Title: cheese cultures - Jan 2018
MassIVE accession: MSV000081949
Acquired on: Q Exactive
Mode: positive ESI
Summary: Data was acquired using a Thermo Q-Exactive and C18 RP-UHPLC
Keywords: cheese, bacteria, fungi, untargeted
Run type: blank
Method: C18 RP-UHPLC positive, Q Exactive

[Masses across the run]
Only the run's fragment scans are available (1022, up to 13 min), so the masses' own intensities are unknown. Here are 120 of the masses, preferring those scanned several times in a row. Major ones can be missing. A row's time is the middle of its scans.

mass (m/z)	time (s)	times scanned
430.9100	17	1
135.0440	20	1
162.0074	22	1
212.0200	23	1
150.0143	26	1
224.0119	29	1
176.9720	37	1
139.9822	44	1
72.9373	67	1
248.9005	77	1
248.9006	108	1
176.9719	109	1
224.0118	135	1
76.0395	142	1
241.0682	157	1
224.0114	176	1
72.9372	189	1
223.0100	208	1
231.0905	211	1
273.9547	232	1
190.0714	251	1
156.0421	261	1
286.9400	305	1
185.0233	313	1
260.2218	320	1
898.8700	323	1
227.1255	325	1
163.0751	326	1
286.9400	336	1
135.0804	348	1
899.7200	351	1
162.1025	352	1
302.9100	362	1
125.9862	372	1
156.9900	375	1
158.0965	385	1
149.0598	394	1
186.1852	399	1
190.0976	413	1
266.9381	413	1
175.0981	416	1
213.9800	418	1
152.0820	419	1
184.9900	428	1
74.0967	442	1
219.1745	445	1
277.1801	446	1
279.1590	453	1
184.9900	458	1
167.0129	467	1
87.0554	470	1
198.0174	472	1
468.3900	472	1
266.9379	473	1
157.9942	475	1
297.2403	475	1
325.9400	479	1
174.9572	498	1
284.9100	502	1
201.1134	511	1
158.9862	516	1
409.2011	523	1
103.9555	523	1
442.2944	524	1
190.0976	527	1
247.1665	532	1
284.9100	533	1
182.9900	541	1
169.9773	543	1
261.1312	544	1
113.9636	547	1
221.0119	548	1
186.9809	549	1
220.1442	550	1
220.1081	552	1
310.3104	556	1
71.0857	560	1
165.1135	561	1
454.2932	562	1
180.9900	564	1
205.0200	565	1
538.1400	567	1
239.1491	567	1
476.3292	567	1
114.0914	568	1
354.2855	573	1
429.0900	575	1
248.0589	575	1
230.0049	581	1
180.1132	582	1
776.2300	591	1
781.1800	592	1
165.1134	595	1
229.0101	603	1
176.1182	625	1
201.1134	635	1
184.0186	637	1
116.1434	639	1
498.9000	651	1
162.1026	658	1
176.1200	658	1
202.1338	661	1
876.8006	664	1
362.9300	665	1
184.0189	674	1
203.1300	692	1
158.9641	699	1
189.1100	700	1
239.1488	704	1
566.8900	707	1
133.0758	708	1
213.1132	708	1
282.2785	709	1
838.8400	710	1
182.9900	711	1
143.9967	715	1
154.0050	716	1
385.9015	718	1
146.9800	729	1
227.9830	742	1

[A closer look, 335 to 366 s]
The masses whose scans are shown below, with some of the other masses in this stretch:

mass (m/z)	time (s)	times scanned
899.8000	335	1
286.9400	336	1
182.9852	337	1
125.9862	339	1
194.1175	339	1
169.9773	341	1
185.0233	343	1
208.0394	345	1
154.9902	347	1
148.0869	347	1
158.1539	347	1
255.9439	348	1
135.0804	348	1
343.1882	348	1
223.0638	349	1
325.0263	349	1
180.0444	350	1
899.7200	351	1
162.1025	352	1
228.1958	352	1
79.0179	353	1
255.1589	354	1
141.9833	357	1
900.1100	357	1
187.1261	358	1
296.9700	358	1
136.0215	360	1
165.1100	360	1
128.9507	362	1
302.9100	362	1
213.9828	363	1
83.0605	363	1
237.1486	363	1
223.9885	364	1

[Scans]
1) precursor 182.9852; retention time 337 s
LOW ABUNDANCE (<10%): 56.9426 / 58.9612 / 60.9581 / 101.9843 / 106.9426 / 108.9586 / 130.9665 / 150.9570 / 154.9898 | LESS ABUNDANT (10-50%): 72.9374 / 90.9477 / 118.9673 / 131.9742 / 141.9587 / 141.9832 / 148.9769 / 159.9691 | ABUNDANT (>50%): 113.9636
Likely inorganic or metal-containing ion. (p = 0.80)

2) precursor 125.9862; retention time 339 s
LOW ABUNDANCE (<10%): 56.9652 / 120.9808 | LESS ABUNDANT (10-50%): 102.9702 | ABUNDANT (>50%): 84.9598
Likely calcium adduct ion: CaC3H4NO2+. (p = 0.65)

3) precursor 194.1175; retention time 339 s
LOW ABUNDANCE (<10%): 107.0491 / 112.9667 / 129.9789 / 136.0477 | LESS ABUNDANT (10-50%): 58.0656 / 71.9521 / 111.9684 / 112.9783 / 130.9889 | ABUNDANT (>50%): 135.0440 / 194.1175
Ion C11H16NO2+, likely [M]+ of C11H16NO2; structure open. (p = 0.81).
Structure candidates for C11H16NO2 [M]+, most likely first:
- (4-carboxyphenyl)methyl-trimethylazanium, C[N+](C)(C)Cc1ccc(C(=O)O)cc1, p=0.48
- (3-carboxyphenyl)methyl-trimethylazanium, C[N+](C)(C)Cc1cccc(C(=O)O)c1, p=0.03
- other, p=0.49
Peaks:
- m/z 58.0656 C3H8N+
- m/z 107.0491 C7H7O+ loss of C4H9NO
- m/z 135.0440 C8H7O2+ loss of C3H9N
- m/z 194.1175 C11H16NO2+ precursor

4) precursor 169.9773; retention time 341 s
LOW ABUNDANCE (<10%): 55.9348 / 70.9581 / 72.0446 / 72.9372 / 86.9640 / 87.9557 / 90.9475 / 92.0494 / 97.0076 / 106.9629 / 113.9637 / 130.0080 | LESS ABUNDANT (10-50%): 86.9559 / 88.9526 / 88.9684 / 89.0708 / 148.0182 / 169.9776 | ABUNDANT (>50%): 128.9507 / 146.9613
Likely inorganic or metal-containing ion. (p = 0.80)

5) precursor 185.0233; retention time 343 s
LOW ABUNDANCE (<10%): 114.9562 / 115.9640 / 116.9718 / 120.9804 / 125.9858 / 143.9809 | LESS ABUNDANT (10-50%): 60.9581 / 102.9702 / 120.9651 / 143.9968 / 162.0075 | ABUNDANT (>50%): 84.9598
Likely calcium adduct ion: CaC5H9N2O3+. (p = 0.93)

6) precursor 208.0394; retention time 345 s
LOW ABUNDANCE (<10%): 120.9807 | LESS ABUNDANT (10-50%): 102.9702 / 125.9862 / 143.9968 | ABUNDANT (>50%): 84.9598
Likely calcium adduct ion: CaC7H10N3O2+. (p = 0.80)

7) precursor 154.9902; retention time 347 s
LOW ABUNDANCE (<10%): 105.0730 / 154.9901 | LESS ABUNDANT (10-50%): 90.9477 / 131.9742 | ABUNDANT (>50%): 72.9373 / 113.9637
Likely inorganic or metal-containing ion. (p = 0.80)

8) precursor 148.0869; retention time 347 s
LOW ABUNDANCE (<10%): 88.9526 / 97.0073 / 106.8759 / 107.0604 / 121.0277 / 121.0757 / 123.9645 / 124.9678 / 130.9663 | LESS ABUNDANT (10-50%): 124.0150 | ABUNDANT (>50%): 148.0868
Ion formula probably C8H10N3+. Another ion of the same compound would help confirm this.

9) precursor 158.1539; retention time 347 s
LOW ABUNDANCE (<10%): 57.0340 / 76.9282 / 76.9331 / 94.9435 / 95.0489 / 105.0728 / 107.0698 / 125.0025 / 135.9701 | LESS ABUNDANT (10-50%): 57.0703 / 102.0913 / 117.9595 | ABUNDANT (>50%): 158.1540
Ion formula probably C9H20NO+. (p = 0.58).
Peaks:
- m/z 57.0340 C3H5O+
- m/z 57.0703 C4H9+
- m/z 102.0913 C5H12NO+ loss of C4H8
- m/z 158.1540 C9H20NO+ precursor

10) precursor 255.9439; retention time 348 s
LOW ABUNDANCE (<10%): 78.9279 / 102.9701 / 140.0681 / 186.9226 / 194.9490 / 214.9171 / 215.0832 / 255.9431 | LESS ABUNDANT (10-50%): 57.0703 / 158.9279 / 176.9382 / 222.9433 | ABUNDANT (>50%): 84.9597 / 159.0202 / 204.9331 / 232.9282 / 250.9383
Likely inorganic or metal-containing ion. (p = 0.80)

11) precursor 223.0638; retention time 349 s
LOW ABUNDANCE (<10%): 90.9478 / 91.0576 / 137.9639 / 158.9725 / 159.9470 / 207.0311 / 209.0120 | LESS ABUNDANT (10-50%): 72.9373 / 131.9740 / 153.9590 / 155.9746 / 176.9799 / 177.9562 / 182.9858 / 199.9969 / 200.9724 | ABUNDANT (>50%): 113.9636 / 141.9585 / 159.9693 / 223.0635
Likely inorganic or metal-containing ion. (p = 0.80)

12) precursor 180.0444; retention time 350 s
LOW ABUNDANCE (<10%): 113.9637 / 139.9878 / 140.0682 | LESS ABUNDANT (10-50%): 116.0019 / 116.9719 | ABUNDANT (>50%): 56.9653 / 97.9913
Likely calcium adduct ion: CaC6H10N3O+. (p = 0.94)

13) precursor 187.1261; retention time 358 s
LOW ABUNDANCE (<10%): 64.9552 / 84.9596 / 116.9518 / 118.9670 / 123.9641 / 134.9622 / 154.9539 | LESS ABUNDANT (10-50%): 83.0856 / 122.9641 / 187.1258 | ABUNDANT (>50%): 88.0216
Ion C9H19N2S+, likely [M+H]+ of C9H18N2S; structure open. This scan alone may not settle the call. (p = 0.78).
Structure candidates for C9H18N2S [M+H]+, most likely first:
- 3-cyclohexyl-1,1-dimethylthiourea, CN(C)C(=S)NC1CCCCC1, p=0.44
- other, p=0.56
Peaks:
- m/z 83.0856 C6H11+
- m/z 88.0216 C3H6NS+ loss of C6H13N
- m/z 187.1258 C9H19N2S+ precursor

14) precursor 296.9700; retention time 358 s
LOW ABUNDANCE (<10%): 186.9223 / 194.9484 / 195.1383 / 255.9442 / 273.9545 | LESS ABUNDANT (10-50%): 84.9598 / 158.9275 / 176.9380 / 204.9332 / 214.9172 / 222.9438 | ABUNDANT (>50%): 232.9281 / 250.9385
Likely inorganic or metal-containing ion. (p = 0.80)

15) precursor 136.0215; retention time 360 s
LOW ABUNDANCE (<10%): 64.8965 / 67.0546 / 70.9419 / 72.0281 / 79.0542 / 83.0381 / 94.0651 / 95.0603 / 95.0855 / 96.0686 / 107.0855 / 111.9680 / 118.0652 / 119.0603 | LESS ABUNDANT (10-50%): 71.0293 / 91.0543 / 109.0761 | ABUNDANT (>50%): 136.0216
Ion formula probably C7H6NS+. This spectrum alone may not be enough to confirm it.

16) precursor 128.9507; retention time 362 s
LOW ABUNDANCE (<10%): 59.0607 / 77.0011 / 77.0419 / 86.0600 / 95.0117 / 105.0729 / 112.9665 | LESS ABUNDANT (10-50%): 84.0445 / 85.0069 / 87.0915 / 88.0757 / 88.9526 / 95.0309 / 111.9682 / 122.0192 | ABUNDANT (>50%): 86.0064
Ion formula probably C2H3Cl2O2+. This spectrum alone may not be enough to confirm it. Some main peaks are unassigned, so the spectrum may be mixed.

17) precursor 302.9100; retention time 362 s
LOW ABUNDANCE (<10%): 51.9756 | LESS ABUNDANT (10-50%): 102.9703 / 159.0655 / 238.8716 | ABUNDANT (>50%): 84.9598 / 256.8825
Likely inorganic or metal-containing ion. This scan alone may not settle the call. (p = 0.73)

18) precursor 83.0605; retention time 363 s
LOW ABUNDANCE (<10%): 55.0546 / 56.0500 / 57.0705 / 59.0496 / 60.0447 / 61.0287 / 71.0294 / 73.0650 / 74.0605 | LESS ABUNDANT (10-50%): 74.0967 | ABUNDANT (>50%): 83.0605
Ion formula probably C4H7N2+.

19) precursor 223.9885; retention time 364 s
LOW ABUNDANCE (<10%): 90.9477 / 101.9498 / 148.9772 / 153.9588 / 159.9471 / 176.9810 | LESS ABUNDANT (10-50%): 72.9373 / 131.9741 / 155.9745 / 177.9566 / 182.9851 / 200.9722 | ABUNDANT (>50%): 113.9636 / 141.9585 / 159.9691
Likely inorganic or metal-containing ion. (p = 0.80)

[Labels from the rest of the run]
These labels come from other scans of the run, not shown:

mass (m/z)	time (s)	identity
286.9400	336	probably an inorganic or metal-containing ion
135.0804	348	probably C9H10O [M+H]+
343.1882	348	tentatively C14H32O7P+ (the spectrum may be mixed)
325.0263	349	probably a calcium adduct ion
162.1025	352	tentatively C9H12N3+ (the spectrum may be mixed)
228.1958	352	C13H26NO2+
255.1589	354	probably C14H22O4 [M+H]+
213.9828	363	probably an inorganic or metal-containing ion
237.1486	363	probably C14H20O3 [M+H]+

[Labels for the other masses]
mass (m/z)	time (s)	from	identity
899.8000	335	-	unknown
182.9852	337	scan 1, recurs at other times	probably an inorganic or metal-containing ion (perhaps background, or a peak's tail)
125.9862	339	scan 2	probably a calcium adduct ion
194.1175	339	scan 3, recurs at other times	probably C11H16NO2 [M]+ (perhaps background, or a peak's tail)
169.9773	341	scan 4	probably an inorganic or metal-containing ion
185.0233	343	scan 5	probably a calcium adduct ion
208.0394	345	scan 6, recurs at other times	probably a calcium adduct ion (perhaps background, or a peak's tail)
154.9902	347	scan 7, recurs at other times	probably an inorganic or metal-containing ion (perhaps background, or a peak's tail)
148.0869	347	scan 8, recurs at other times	tentatively C8H10N3+ (perhaps background, or a peak's tail)
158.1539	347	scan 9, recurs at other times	tentatively C9H20NO+ (perhaps background, or a peak's tail)
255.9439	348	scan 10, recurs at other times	probably an inorganic or metal-containing ion (perhaps background, or a peak's tail)
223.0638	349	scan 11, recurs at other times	probably an inorganic or metal-containing ion (perhaps background, or a peak's tail)
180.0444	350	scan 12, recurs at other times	probably a calcium adduct ion (perhaps background, or a peak's tail)
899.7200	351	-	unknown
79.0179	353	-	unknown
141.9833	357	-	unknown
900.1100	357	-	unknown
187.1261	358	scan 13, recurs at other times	probably C9H18N2S [M+H]+ (perhaps background, or a peak's tail)
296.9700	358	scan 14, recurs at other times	probably an inorganic or metal-containing ion (perhaps background, or a peak's tail)
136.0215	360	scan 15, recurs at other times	tentatively C7H6NS+ (perhaps background, or a peak's tail)
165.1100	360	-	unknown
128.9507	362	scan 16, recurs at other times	tentatively C2H3Cl2O2+ (the spectrum may be mixed) (perhaps background, or a peak's tail)
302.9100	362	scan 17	probably an inorganic or metal-containing ion
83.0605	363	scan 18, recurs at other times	tentatively C4H7N2+ (perhaps background, or a peak's tail)
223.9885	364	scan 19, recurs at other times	probably an inorganic or metal-containing ion (perhaps background, or a peak's tail)